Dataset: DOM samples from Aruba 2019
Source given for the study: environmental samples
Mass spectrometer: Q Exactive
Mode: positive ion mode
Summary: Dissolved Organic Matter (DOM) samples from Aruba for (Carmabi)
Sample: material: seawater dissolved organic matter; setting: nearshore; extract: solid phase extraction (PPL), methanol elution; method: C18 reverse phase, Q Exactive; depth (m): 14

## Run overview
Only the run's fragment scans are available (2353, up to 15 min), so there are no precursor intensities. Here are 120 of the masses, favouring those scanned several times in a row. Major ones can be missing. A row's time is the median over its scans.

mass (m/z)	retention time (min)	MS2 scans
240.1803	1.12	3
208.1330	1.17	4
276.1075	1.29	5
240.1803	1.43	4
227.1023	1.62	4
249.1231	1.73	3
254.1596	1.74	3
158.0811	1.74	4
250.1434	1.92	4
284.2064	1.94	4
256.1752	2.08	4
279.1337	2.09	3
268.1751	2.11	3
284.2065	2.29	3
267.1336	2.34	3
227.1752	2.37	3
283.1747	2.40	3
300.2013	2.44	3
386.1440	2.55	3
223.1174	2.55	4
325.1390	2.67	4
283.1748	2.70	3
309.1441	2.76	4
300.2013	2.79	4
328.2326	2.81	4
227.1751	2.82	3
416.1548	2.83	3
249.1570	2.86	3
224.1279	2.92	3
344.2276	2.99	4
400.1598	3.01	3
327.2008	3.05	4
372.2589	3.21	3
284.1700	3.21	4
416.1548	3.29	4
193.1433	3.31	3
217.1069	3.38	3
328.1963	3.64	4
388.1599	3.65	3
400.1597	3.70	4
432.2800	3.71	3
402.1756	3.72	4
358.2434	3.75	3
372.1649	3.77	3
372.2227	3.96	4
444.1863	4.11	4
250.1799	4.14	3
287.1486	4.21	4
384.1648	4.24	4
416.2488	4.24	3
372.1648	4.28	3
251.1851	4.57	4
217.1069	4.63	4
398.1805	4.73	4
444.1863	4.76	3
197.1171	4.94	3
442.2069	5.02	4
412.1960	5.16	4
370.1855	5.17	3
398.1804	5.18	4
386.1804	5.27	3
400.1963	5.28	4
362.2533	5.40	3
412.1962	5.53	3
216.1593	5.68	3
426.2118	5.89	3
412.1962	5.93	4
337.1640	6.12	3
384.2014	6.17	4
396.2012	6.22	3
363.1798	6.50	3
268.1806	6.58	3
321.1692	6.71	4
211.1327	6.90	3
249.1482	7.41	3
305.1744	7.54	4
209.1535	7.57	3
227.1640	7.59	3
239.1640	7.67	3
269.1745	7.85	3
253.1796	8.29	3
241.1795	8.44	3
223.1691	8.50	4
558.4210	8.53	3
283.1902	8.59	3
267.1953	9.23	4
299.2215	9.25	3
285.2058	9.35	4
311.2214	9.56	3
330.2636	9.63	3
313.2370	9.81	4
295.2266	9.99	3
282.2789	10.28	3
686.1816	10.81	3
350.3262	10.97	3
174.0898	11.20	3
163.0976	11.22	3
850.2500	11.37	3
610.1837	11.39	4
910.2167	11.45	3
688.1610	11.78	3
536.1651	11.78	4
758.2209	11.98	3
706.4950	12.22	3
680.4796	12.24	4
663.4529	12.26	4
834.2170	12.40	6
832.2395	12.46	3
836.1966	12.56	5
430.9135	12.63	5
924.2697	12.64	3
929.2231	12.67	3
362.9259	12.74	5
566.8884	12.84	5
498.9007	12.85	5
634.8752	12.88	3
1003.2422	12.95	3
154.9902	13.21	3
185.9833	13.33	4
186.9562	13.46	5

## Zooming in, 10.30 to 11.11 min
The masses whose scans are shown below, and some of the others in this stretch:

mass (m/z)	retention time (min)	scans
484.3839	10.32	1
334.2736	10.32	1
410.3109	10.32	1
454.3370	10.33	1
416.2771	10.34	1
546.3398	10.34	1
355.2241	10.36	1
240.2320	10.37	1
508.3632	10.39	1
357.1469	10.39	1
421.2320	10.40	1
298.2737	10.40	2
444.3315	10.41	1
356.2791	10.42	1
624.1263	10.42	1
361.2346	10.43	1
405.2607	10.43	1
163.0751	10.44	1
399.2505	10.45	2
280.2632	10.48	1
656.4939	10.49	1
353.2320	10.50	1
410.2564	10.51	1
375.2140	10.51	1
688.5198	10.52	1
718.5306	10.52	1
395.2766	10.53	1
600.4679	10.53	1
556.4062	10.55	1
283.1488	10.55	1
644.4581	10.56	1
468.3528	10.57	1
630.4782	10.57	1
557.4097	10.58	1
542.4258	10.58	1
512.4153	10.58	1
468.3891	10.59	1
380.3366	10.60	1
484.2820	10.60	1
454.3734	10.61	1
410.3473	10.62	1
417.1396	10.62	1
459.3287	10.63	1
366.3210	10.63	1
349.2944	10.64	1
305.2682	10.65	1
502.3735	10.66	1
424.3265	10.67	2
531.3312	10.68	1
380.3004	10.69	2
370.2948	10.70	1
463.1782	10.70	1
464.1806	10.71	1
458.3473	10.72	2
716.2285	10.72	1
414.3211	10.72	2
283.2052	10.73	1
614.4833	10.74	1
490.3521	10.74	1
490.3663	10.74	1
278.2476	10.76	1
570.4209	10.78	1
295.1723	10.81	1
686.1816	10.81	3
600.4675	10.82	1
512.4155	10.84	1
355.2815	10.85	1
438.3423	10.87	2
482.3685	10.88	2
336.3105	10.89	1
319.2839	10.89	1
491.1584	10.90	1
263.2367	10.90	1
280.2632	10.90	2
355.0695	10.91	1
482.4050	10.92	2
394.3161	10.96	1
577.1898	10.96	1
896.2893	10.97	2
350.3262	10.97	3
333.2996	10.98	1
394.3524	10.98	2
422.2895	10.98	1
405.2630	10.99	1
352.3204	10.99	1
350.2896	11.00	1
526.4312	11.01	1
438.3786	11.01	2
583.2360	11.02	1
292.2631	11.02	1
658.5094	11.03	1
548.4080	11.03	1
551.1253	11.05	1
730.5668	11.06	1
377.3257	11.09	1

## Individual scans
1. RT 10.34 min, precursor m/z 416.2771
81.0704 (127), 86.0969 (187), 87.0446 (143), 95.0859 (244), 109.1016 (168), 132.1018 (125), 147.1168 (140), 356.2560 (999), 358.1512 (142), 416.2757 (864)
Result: Losses from the precursor: C2H4O2 to 356.2560. Small ions: 147.1168 C11H15+, 132.1018 C6H14NO2+, 109.1016 C8H13+, 95.0859 C7H11+, 87.0446 C4H7O2+, 86.0969 C5H12N+, 81.0704 C6H9+. Often a marker: 86.0969 (leucine or isoleucine immonium); isomers are possible. Formula candidates: C18H43NO7P+ 0.45.

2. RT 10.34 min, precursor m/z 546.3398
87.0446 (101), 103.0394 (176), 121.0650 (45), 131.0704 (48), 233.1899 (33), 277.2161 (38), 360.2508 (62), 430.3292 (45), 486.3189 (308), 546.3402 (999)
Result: Composition C29H49NNaO7+; not identified further. This ion alone may not settle the call.
Peak assignments: 87.0446 = C4H7O2+; 103.0394 = C4H7O3+; 121.0650 = C8H9O+; 131.0704 = C6H11O3+; 233.1899 = C16H25O+; 277.2161 = C18H29O2+; 360.2508 = C20H35NNaO3+; 430.3292 = C25H45NNaO3+; 486.3189 = C27H45NNaO5+ (loss of C2H4O2); 546.3402 = C29H49NNaO7+ precursor

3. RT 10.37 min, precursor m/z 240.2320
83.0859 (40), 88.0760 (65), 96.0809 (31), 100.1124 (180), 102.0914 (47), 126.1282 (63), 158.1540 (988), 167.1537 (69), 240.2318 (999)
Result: Composition C15H30NO+; not identified further.
Peak assignments: 83.0859 = C6H11+; 88.0760 = C4H10NO+; 100.1124 = C6H14N+; 102.0914 = C5H12NO+; 126.1282 = C8H16N+; 158.1540 = C9H20NO+ (loss of C6H10); 240.2318 = C15H30NO+ precursor

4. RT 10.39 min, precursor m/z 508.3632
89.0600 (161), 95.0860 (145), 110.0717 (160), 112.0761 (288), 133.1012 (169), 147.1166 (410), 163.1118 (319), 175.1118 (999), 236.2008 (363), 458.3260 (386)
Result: Ion formula probably C29H50NO6+.
Peak assignments: 95.0860 = C7H11+; 133.1012 = C10H13+; 147.1166 = C11H15+; 163.1118 = C11H15O+; 175.1118 = C12H15O+; 236.2008 = C15H26NO+; 458.3260 = C28H44NO4+

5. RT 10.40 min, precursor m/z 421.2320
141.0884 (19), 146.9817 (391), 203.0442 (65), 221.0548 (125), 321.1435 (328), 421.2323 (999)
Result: Ion C18H39NaO7P+, likely [M+Na]+ of C18H39O7P; structure open.
Peak assignments: 141.0884 = C6H14NaO2+; 146.9817 = C2H5NaO4P+; 203.0442 = C6H13NaO4P+; 221.0548 = C6H15NaO5P+; 321.1435 = C12H27NaO6P+; 421.2323 = C18H39NaO7P+ precursor
Ranked candidates for C18H39O7P [M+Na]+: Tri(butoxyethyl)phosphate, CCCCOCCOP(=O)(OCCOCCCC)OCCOCCCC, p=0.17; none of these, p=0.83

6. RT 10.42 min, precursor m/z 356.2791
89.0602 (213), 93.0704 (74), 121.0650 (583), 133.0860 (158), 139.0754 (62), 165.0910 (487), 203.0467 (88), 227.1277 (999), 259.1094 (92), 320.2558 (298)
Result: Composition C20H38NO4+; not identified further.
Peak assignments: 93.0704 = C7H9+; 121.0650 = C8H9O+; 139.0754 = C8H11O2+; 165.0910 = C10H13O2+; 227.1277 = C12H19O4+

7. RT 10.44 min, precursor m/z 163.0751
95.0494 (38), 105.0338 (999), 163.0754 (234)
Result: Composition C10H11O2+; not identified further.
Peak assignments: 105.0338 = C7H5O+ (loss of C3H6O); 163.0754 = C10H11O2+ precursor

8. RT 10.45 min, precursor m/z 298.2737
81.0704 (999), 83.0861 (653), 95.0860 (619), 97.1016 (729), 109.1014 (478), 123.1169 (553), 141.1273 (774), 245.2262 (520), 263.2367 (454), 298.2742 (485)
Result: Composition C18H36NO2+; not identified further. Class: Fatty Acyls.
Peak assignments: 81.0704 = C6H9+; 83.0861 = C6H11+; 95.0860 = C7H11+; 97.1016 = C7H13+; 109.1014 = C8H13+; 123.1169 = C9H15+; 141.1273 = C9H17O+; 245.2262 = C18H29+ (loss of 2 H2O + NH3); 263.2367 = C18H31O+ (loss of H2O + NH3); 298.2742 = C18H36NO2+ precursor

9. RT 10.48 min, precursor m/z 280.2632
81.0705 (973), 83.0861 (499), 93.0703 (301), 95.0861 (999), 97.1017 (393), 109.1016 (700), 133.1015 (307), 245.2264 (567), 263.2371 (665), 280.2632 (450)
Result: Composition C18H34NO+; not identified further. Class: Fatty Acyls.
Peak assignments: 81.0705 = C6H9+; 83.0861 = C6H11+; 93.0703 = C7H9+; 95.0861 = C7H11+; 97.1017 = C7H13+; 109.1016 = C8H13+; 133.1015 = C10H13+; 245.2264 = C18H29+ (loss of H2O + NH3); 263.2371 = C18H31O+ (loss of NH3); 280.2632 = C18H34NO+ precursor

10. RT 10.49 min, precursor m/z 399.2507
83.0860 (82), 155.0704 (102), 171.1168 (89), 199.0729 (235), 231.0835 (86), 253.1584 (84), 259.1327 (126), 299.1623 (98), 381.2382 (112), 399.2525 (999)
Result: Appears at about the same time as scan 5, and the two masses fit one molecule, C18H39O7P, as [M+Na]+ there and [M+H]+ here. Going by this scan only: Ion formula probably C23H36NaO4+.
Peak assignments: 83.0860 = C6H11+; 155.0704 = C8H11O3+; 171.1168 = C13H15+; 199.0729 = C11H12NaO2+; 259.1327 = C16H19O3+; 299.1623 = C17H24NaO3+; 399.2525 = C23H36NaO4+ precursor

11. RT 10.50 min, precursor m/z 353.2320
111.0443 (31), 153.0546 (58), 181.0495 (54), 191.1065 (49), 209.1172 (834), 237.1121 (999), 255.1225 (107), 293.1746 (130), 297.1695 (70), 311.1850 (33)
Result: Ion formula probably C20H33O5+.
Peak assignments: 153.0546 = C8H9O3+; 181.0495 = C9H9O4+; 191.1065 = C12H15O2+; 209.1172 = C12H17O3+; 237.1121 = C13H17O4+; 255.1225 = C13H19O5+ (loss of C7H14); 293.1746 = C17H25O4+ (loss of C3H8O); 297.1695 = C16H25O5+ (loss of C4H8)

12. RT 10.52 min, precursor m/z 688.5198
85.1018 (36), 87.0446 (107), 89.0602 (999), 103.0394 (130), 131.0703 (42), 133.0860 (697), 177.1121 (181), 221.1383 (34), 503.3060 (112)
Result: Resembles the [M+NH4]+ spectrum of Polidocanol (CCCCCCCCCCCCOCCOCCOCCOCCOCCOCCOCCOCCOCCO, m/z 600.4681); the precursor differs by +C4H8O2. (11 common, 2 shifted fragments) That gives C34H70O12 ([M+NH4]+). The scaffold is a hypothesis.
Peak assignments: 85.1018 = C6H13+; 87.0446 = C4H7O2+; 89.0602 = C4H9O2+; 131.0703 = C6H11O3+; 133.0860 = C6H13O3+; 177.1121 = C8H17O4+; 221.1383 = C10H21O5+; 503.3060 = C22H47O12+

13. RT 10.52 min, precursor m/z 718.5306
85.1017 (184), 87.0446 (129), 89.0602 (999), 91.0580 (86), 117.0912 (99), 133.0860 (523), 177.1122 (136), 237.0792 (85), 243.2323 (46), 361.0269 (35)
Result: Ion C35H76NO13+, likely [M+NH4]+ of C35H72O13; structure open. Class: Organooxygen compounds.
Peak assignments: 85.1017 = C6H13+; 87.0446 = C4H7O2+; 89.0602 = C4H9O2+; 117.0912 = C6H13O2+; 133.0860 = C6H13O3+; 177.1122 = C8H17O4+; 243.2323 = C15H31O2+
Ranked candidates for C35H72O13 [M+NH4]+: CCCCCCCCCCCOCCOCCOCCOCCOCCOCCOCCOCCOCCOCCOCCOCCO, p=0.48; none of these, p=0.52

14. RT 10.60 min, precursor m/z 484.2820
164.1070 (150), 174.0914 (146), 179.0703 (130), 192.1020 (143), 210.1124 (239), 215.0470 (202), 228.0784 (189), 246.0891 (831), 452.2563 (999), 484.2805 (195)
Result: Ion C26H43ClNO5+, likely [M+H]+ of C26H42ClNO5; structure open.
Peak assignments: 164.1070 = C10H14NO+; 174.0914 = C11H12NO+; 179.0703 = C10H11O3+; 192.1020 = C11H14NO2+; 210.1124 = C11H16NO3+; 215.0470 = C10H12ClO3+; 228.0784 = C11H15ClNO2+; 246.0891 = C11H17ClNO3+; 452.2563 = C25H39ClNO4+ (loss of CH4O); 484.2805 = C26H43ClNO5+ precursor
Ranked candidates for C26H42ClNO5 [M+H]+: Malyngamide I, CCCCCCCC(CC=CCCC(=O)N(C)CC(=CCl)C12OC1CC(O)C(C)C2=O)OC, p=0.37; CCCCCCCC(CC=CCCC(=O)N(C)CC(O)(c1cccc(C)c1O)C(O)Cl)OC (in silico), p=0.10; none of these, p=0.53

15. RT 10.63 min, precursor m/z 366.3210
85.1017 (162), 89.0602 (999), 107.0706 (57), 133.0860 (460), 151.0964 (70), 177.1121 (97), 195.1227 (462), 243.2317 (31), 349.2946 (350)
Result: Ion C19H44NO5+, likely [M+NH4]+ of C19H40O5; structure open.
Peak assignments: 85.1017 = C6H13+; 107.0706 = C4H11O3+; 151.0964 = C6H15O4+; 195.1227 = C8H19O5+; 349.2946 = C19H41O5+ (loss of NH3)
Ranked candidates for C19H40O5 [M+NH4]+: 2-[2-[2-(2-undecoxyethoxy)ethoxy]ethoxy]ethanol, CCCCCCCCCCCOCCOCCOCCOCCO, p=0.49; none of these, p=0.51

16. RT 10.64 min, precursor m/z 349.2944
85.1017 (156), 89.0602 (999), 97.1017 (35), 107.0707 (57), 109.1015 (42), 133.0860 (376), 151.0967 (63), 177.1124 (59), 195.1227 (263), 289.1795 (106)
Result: Appears at about the same time as scan 15, and the two masses fit one molecule, C19H40O5, as [M+NH4]+ there and [M+H]+ here. [M+H]+ of C19H40O5; a weak lead is 2-[2-[2-(2-undecoxyethoxy)ethoxy]ethoxy]ethanol, CCCCCCCCCCCOCCOCCOCCOCCO or something close to it.
Peak assignments: 85.1017 = C6H13+; 107.0707 = C4H11O3+; 109.1015 = C8H13+; 151.0967 = C6H15O4+; 195.1227 = C8H19O5+

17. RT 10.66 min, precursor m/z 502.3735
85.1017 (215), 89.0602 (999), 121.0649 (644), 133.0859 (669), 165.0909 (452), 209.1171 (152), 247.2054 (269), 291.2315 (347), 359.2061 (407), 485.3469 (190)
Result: Composition C27H52NO7+; not identified further.
Peak assignments: 85.1017 = C6H13+; 121.0649 = C8H9O+; 165.0909 = C10H13O2+; 209.1171 = C12H17O3+; 247.2054 = C17H27O+; 359.2061 = C18H31O7+; 485.3469 = C27H49O7+ (loss of NH3)

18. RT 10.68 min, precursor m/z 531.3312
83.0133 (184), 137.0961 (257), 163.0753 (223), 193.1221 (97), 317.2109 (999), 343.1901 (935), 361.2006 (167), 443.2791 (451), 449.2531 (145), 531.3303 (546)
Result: Ion formula probably C31H47O7+.
Peak assignments: 83.0133 = C4H3O2+; 137.0961 = C9H13O+; 163.0753 = C10H11O2+; 193.1221 = C12H17O2+; 317.2109 = C20H29O3+; 343.1901 = C21H27O4+; 361.2006 = C21H29O5+; 443.2791 = C27H39O5+ (loss of C4H8O2); 449.2531 = C25H37O7+ (loss of C6H10); 531.3303 = C31H47O7+ precursor

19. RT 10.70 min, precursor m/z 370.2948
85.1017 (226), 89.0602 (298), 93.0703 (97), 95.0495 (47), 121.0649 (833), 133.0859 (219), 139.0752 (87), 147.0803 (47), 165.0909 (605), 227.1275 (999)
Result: Ion C21H40NO4+, likely [M+NH4]+ of C21H36O4; structure open.
Peak assignments: 85.1017 = C6H13+; 93.0703 = C7H9+; 95.0495 = C6H7O+; 121.0649 = C8H9O+; 139.0752 = C8H11O2+; 147.0803 = C10H11O+; 165.0909 = C10H13O2+; 227.1275 = C12H19O4+
Ranked candidates for C21H36O4 [M+NH4]+: CCCCCCC(C)(C)c1ccc(OCCOCCOCCO)cc1, p=0.29; none of these, p=0.71

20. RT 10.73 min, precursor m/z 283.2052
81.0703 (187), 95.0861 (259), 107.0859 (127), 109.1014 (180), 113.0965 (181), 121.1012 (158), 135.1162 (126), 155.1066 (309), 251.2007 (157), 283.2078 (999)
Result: Composition C20H27O+; not identified further.
Peak assignments: 81.0703 = C6H9+; 95.0861 = C7H11+; 107.0859 = C8H11+; 109.1014 = C8H13+; 113.0965 = C7H13O+; 121.1012 = C9H13+; 135.1162 = C10H15+; 283.2078 = C20H27O+ precursor
Ranked candidates for C20H26O [M+H]+: 3,4-didehydroretinal, CC(C=CC=C(C)C=CC1=C(C)C=CCC1(C)C)=CC=O, p=0.15; none of these, p=0.85

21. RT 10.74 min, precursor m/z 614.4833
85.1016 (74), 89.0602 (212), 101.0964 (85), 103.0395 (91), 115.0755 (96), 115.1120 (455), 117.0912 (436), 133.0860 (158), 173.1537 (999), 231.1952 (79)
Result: Ion C31H68NO10+, likely [M+NH4]+ of C31H64O10; structure open.
Peak assignments: 85.1016 = C6H13+; 89.0602 = C4H9O2+; 101.0964 = C6H13O+; 103.0395 = C4H7O3+; 115.0755 = C6H11O2+; 115.1120 = C7H15O+; 117.0912 = C6H13O2+; 133.0860 = C6H13O3+; 173.1537 = C10H21O2+; 231.1952 = C13H27O3+
Ranked candidates for C31H64O10 [M+NH4]+: CCCCOCC(C)OCC(C)OCC(C)OCC(C)OCC(C)OCC(C)OCC(C)OCC(C)OCC(C)O, p=0.43; CCCCOC(C)COC(C)COC(C)COC(C)COC(C)COC(C)COC(C)COC(C)COC(C)CO, p=0.14; none of these, p=0.43

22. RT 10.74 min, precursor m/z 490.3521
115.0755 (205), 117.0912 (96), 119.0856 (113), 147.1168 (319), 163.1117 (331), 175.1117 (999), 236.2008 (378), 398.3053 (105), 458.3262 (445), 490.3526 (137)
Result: Composition C29H48NO5+; not identified further.
Peak assignments: 115.0755 = C6H11O2+; 117.0912 = C6H13O2+; 119.0856 = C9H11+; 147.1168 = C11H15+; 163.1117 = C11H15O+; 175.1117 = C12H15O+; 236.2008 = C15H26NO+; 398.3053 = C26H40NO2+ (loss of C3H8O3); 458.3262 = C28H44NO4+ (loss of CH4O); 490.3526 = C29H48NO5+ precursor

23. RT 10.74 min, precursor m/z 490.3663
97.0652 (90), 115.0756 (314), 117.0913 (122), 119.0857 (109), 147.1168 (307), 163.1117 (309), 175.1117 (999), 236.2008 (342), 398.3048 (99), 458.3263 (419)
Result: Small ions: 163.1117 C11H15O+, 147.1168 C11H15+, 119.0857 C9H11+, 117.0913 C6H13O2+, 115.0756 C6H11O2+, 97.0652 C6H9O+.

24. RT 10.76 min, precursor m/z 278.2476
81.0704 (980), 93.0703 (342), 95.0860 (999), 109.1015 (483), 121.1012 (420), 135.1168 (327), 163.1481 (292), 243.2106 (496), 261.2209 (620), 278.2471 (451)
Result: Composition C18H32NO+; not identified further.
Peak assignments: 81.0704 = C6H9+; 93.0703 = C7H9+; 95.0860 = C7H11+; 109.1015 = C8H13+; 121.1012 = C9H13+; 135.1168 = C10H15+; 163.1481 = C12H19+; 243.2106 = C18H27+ (loss of H2O + NH3); 261.2209 = C18H29O+ (loss of NH3); 278.2471 = C18H32NO+ precursor

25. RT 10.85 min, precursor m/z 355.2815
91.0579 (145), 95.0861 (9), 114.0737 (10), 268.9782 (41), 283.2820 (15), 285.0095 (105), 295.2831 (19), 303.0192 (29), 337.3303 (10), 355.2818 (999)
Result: Composition C19H40NaO4+; not identified further. This ion alone may not settle the call.

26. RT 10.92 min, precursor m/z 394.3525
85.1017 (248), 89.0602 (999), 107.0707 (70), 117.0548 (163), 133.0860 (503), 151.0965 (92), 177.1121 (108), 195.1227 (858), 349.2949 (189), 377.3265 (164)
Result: Ion C21H48NO5+, likely [M+NH4]+ of C21H44O5; structure open. Class: Organooxygen compounds.
Peak assignments: 85.1017 = C6H13+; 107.0707 = C4H11O3+; 117.0548 = C5H9O3+; 151.0965 = C6H15O4+; 195.1227 = C8H19O5+; 349.2949 = C19H41O5+ (loss of C2H7N); 377.3265 = C21H45O5+ (loss of NH3)
Ranked candidates for C21H44O5 [M+NH4]+: 2-[2-[2-(2-tridecoxyethoxy)ethoxy]ethoxy]ethanol, CCCCCCCCCCCCCOCCOCCOCCOCCO, p=0.13; 2-[2-[2-(2-tridecan-7-yloxyethoxy)ethoxy]ethoxy]ethanol, CCCCCCC(CCCCCC)OCCOCCOCCOCCO, p=0.06; CCCCCCCCCCCC(C)OCCOCCOCCOCCO (in silico), p=0.04; none of these, p=0.77

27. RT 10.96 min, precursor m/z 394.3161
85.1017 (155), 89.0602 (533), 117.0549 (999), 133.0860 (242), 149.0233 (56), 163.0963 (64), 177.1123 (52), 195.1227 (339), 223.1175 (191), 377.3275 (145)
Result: Ion C20H44NO6+, likely [M+NH4]+ of C20H40O6; structure open. Class: Carboxylic acids and derivatives.
Peak assignments: 85.1017 = C6H13+; 89.0602 = C4H9O2+; 117.0549 = C5H9O3+; 133.0860 = C6H13O3+; 163.0963 = C7H15O4+; 177.1123 = C8H17O4+; 195.1227 = C8H19O5+; 223.1175 = C9H19O6+
Ranked candidates for C20H40O6 [M+NH4]+: CCCCCCCCCCCOCCOCCOCCOCC(=O)OC (in silico), p=0.12; none of these, p=0.88

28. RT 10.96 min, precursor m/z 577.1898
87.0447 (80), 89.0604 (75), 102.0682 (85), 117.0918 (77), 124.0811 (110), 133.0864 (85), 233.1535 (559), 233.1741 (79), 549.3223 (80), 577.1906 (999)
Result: Small ions: 133.0864 C6H13O3+, 117.0918 C6H13O2+, 89.0604 C4H9O2+, 87.0447 C4H7O2+. Often a marker: 133.0864 (polyethylene glycol unit); isomers are possible.

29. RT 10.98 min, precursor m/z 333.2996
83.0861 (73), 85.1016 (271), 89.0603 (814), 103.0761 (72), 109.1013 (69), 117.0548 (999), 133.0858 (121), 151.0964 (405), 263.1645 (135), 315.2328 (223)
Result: Ion C19H41O4+, likely [M+H]+ of C19H40O4; structure open. Class: Organooxygen compounds.
Peak assignments: 83.0861 = C6H11+; 85.1016 = C6H13+; 103.0761 = C5H11O2+; 109.1013 = C8H13+; 117.0548 = C5H9O3+; 151.0964 = C6H15O4+
Ranked candidates for C19H40O4 [M+H]+: 2-[2-(2-tridecoxyethoxy)ethoxy]ethanol, CCCCCCCCCCCCCOCCOCCOCCO, p=0.47; none of these, p=0.53

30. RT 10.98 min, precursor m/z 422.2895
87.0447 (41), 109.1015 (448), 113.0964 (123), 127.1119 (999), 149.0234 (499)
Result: Ion formula probably C24H40NO5+.
Peak assignments: 87.0447 = C4H7O2+; 109.1015 = C8H13+; 113.0964 = C7H13O+; 127.1119 = C8H15O+; 149.0234 = C8H5O3+

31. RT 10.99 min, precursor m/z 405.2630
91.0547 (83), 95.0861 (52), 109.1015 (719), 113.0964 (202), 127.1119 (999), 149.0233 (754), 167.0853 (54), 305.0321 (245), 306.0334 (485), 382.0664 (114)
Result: Ion C24H37O5+, likely [M+H]+ of C24H36O5; structure open.
Peak assignments: 91.0547 = C7H7+; 95.0861 = C7H11+; 109.1015 = C8H13+; 113.0964 = C7H13O+; 127.1119 = C8H15O+; 149.0233 = C8H5O3+; 167.0853 = C13H11+

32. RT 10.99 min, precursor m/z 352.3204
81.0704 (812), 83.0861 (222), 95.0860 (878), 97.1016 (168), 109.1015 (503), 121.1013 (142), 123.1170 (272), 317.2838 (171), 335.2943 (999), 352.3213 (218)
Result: Tentatively the lipid FA 22:3 (C22H38O2, [M+NH4]+).
Peak assignments: 81.0704 = C6H9+; 83.0861 = C6H11+; 95.0860 = C7H11+; 97.1016 = C7H13+; 109.1015 = C8H13+; 121.1013 = C9H13+; 123.1170 = C9H15+; 317.2838 = C22H37O+ (loss of H2O + NH3); 335.2943 = C22H39O2+ (loss of NH3); 352.3213 = C22H42NO2+ precursor

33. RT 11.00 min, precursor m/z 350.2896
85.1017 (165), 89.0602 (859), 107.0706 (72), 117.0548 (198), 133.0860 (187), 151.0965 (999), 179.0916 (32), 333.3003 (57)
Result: Ion formula probably C18H40NO5+.
Peak assignments: 85.1017 = C6H13+; 107.0706 = C4H11O3+; 117.0548 = C5H9O3+; 151.0965 = C6H15O4+

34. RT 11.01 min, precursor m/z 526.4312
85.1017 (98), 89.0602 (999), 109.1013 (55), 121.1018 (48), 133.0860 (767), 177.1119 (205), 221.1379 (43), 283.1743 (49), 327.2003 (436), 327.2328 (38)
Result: Ion C27H60NO8+, likely [M+NH4]+ of C27H56O8; structure open. Class: Organooxygen compounds.
Peak assignments: 85.1017 = C6H13+; 109.1013 = C8H13+; 121.1018 = C9H13+
Ranked candidates for C27H56O8 [M+NH4]+: CCCCCCCCCCCCCOCCOCCOCCOCCOCCOCCOCCO, p=0.19; CCCCCCCCCCCC(C)OCCOCCOCCOCCOCCOCCOCCO (in silico), p=0.10; none of these, p=0.71

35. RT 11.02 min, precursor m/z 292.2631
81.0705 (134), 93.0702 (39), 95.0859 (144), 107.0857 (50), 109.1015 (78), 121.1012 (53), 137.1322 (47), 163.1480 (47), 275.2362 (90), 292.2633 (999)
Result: Composition C19H34NO+; not identified further.
Peak assignments: 81.0705 = C6H9+; 93.0702 = C7H9+; 95.0859 = C7H11+; 107.0857 = C8H11+; 109.1015 = C8H13+; 121.1012 = C9H13+; 137.1322 = C10H17+; 163.1480 = C12H19+; 292.2633 = C19H34NO+ precursor

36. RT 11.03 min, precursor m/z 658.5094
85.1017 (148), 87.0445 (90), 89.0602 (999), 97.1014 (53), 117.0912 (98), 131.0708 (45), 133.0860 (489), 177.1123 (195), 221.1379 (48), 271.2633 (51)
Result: [M+NH4]+ of C33H68O11; a weak lead is C13-Alcohol-10-ethoxylate, CCCCCCCCCCCCCOCCOCCOCCOCCOCCOCCOCCOCCOCCOCCO or something close to it.
Peak assignments: 85.1017 = C6H13+; 87.0445 = C4H7O2+; 89.0602 = C4H9O2+; 97.1014 = C7H13+; 117.0912 = C6H13O2+; 131.0708 = C6H11O3+; 133.0860 = C6H13O3+; 177.1123 = C8H17O4+; 221.1379 = C10H21O5+; 271.2633 = C17H35O2+
Ranked candidates for C33H68O11 [M+NH4]+: C13-Alcohol-10-ethoxylate, CCCCCCCCCCCCCOCCOCCOCCOCCOCCOCCOCCOCCOCCOCCO, p=0.41; CC(C)CCCCCCCCCCOCCOCCOCCOCCOCCOCCOCCOCCOCCOCCO, p=0.05; none of these, p=0.54

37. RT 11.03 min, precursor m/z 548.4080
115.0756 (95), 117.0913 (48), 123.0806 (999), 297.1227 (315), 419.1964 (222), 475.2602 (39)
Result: Small ions: 123.0806 C8H11O+, 115.0756 C6H11O2+.

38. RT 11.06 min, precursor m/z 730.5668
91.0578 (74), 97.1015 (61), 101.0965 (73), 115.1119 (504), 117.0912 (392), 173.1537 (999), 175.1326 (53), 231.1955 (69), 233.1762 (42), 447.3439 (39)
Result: Ion C37H80NO12+, likely [M+NH4]+ of C37H76O12; structure open. Class: Organooxygen compounds.
Peak assignments: 97.1015 = C7H13+; 101.0965 = C6H13O+; 115.1119 = C7H15O+; 117.0912 = C6H13O2+; 173.1537 = C10H21O2+; 175.1326 = C9H19O3+; 231.1955 = C13H27O3+
Ranked candidates for C37H76O12 [M+NH4]+: CCCCOCC(C)OCC(C)OCC(C)OCC(C)OCC(C)OCC(C)OCC(C)OCC(C)OCC(C)OCC(C)OCC(C)O, p=0.38; CCCCOC(C)COC(C)COC(C)COC(C)COC(C)COC(C)COC(C)COC(C)COC(C)COC(C)COC(C)CO, p=0.13; CCCCOCCCOCCCOCCCOCCCOCCCOCCCOCCCOCCCOCCCOCCCOCCCO, p=0.03; none of these, p=0.46

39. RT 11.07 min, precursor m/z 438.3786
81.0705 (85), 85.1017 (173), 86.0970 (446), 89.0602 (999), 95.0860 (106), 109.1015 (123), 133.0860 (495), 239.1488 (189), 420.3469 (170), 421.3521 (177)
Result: Ion formula probably C23H52NO6+.
Peak assignments: 81.0705 = C6H9+; 85.1017 = C6H13+; 95.0860 = C7H11+; 109.1015 = C8H13+; 239.1488 = C10H23O6+; 421.3521 = C23H49O6+ (loss of NH3)

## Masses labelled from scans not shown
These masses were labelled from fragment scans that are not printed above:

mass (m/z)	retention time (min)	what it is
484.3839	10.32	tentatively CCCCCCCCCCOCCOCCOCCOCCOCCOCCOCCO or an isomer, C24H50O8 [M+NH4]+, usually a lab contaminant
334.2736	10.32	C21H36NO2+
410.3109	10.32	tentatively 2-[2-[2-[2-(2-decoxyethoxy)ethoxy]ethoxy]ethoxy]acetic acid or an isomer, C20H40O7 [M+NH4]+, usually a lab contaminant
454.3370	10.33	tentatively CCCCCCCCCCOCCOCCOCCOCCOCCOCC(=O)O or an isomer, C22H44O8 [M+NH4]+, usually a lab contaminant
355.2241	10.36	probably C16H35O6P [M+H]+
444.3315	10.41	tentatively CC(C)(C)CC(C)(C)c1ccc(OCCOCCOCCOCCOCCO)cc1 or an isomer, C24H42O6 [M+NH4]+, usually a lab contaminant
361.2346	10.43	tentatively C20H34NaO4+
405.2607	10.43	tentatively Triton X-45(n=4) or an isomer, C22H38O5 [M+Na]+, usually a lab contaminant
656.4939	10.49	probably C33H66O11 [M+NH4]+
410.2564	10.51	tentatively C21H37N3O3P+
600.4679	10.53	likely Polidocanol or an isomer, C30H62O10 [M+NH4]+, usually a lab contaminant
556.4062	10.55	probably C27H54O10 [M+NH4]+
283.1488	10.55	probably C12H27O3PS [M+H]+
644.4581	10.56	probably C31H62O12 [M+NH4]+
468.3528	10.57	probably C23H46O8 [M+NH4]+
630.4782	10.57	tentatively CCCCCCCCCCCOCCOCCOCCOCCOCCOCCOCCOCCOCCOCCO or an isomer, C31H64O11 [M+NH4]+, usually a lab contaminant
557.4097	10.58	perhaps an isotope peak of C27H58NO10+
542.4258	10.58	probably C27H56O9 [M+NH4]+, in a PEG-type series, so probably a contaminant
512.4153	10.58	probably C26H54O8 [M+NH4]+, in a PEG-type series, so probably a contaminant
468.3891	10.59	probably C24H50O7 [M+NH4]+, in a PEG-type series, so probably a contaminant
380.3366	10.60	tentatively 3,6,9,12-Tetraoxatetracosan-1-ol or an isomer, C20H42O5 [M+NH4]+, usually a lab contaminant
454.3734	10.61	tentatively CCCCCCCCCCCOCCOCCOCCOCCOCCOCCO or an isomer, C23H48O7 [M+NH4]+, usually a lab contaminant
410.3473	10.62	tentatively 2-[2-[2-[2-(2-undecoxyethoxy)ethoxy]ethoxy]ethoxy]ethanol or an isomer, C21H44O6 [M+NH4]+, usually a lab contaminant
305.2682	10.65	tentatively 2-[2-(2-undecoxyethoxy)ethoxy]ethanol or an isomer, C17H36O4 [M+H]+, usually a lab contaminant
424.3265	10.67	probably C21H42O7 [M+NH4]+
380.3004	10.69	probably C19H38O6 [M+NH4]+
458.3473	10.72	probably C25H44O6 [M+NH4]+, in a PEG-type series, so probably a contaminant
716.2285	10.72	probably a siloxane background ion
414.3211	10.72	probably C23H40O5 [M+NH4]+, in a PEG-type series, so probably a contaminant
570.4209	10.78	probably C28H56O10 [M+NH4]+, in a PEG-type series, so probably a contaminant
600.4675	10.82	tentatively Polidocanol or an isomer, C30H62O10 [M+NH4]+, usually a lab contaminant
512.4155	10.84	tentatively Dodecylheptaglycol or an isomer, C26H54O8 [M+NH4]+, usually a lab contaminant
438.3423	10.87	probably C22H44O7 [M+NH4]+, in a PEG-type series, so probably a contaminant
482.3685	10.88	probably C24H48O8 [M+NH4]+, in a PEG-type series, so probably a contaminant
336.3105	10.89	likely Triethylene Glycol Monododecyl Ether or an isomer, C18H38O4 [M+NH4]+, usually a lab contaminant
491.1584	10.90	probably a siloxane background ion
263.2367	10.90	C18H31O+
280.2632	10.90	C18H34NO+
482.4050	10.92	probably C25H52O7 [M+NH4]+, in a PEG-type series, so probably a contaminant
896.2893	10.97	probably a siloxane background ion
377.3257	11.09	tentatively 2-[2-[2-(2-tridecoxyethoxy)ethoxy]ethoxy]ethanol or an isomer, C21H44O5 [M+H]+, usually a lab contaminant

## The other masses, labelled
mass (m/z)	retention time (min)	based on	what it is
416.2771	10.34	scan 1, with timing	probably [M+NH4]+ of the molecule that gives 421.2320 (C18H39O7P)
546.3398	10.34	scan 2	probably C29H49NNaO7+
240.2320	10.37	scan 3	C15H30NO+
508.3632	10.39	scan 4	tentatively C29H50NO6+
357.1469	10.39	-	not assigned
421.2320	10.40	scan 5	probably C18H39O7P [M+Na]+
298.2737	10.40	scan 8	C18H36NO2+
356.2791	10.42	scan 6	C20H38NO4+
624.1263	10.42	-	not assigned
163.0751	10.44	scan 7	C10H11O2+
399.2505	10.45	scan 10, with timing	tentatively C23H36NaO4+, though it may just be [M+H]+ of the molecule that gives 421.2320 (C18H39O7P)
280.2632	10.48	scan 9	C18H34NO+
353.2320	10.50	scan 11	tentatively C20H33O5+
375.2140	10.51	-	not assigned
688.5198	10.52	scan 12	probably C34H70O12 [M+NH4]+, in a PEG-type series, so probably a contaminant
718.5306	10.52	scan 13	probably C35H72O13 [M+NH4]+
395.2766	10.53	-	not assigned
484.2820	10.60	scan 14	probably C26H42ClNO5 [M+H]+
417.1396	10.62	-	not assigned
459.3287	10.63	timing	probably [M+Na]+ of the molecule that gives 454.3734 (tentatively CCCCCCCCCCCOCCOCCOCCOCCOCCOCCO or an isomer), usually a lab contaminant
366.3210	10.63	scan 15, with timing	probably [M+NH4]+ of the molecule that gives 349.2944 (C19H40O5), usually a lab contaminant
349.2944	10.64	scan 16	tentatively 2-[2-[2-(2-undecoxyethoxy)ethoxy]ethoxy]ethanol or an isomer, C19H40O5 [M+H]+, usually a lab contaminant
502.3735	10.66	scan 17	C27H52NO7+, in a PEG-type series, so probably a contaminant
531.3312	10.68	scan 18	tentatively C31H47O7+
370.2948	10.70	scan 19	probably C21H36O4 [M+NH4]+, in a PEG-type series, so probably a contaminant
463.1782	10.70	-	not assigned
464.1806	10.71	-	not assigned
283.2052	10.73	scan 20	C20H27O+
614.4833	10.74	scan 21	probably C31H64O10 [M+NH4]+, in a PEG-type series, so probably a contaminant
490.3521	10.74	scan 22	C29H48NO5+
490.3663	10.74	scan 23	not assigned
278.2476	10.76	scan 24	C18H32NO+
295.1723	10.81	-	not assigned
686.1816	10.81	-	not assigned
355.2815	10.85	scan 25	probably C19H40NaO4+
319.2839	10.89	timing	probably [M+H]+ of the molecule that gives 336.3105 (likely Triethylene Glycol Monododecyl Ether or an isomer), usually a lab contaminant
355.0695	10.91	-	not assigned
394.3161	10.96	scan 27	probably C20H40O6 [M+NH4]+, in a PEG-type series, so probably a contaminant
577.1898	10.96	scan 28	not assigned
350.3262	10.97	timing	probably [M+NH4]+ of the molecule that gives 333.2996 (C19H40O4)
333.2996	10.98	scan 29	probably C19H40O4 [M+H]+
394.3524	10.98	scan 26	probably C21H44O5 [M+NH4]+, in a PEG-type series, so probably a contaminant
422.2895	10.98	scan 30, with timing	probably [M+NH4]+ of the molecule that gives 405.2630 (C24H36O5)
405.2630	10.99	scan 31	probably C24H36O5 [M+H]+
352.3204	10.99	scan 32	tentatively FA 22:3, C22H38O2 [M+NH4]+
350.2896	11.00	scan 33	tentatively C18H40NO5+, in a PEG-type series, so probably a contaminant
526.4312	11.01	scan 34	probably C27H56O8 [M+NH4]+, in a PEG-type series, so probably a contaminant
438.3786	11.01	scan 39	tentatively C23H52NO6+, in a PEG-type series, so probably a contaminant
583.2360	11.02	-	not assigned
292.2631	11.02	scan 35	C19H34NO+
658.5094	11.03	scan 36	tentatively C13-Alcohol-10-ethoxylate or an isomer, C33H68O11 [M+NH4]+, usually a lab contaminant
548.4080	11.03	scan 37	not assigned
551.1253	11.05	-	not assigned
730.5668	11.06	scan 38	probably C37H76O12 [M+NH4]+

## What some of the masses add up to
- At 10.40 min, 2 masses probably come from one molecule, C18H39O7P: 421.2320 [M+Na]+ and 416.2771 [M+NH4]+.
- At 10.61 min, 2 masses probably come from one molecule, tentatively CCCCCCCCCCCOCCOCCOCCOCCOCCOCCO or an isomer (C23H48O7), usually a lab contaminant: 454.3734 [M+NH4]+ and 459.3287 [M+Na]+.
- At 10.64 min, 2 masses probably come from one molecule, tentatively 2-[2-[2-(2-undecoxyethoxy)ethoxy]ethoxy]ethanol or an isomer (C19H40O5), usually a lab contaminant: 349.2944 [M+H]+ and 366.3210 [M+NH4]+.
- At 10.89 min, 2 masses probably come from one molecule, likely Triethylene Glycol Monododecyl Ether or an isomer (C18H38O4), usually a lab contaminant: 336.3105 [M+NH4]+ and 319.2839 [M+H]+.
- At 10.98 min, 2 masses probably come from one molecule, C19H40O4: 333.2996 [M+H]+ and 350.3262 [M+NH4]+.
- At 10.99 min, 2 masses probably come from one molecule, C24H36O5: 405.2630 [M+H]+ and 422.2895 [M+NH4]+.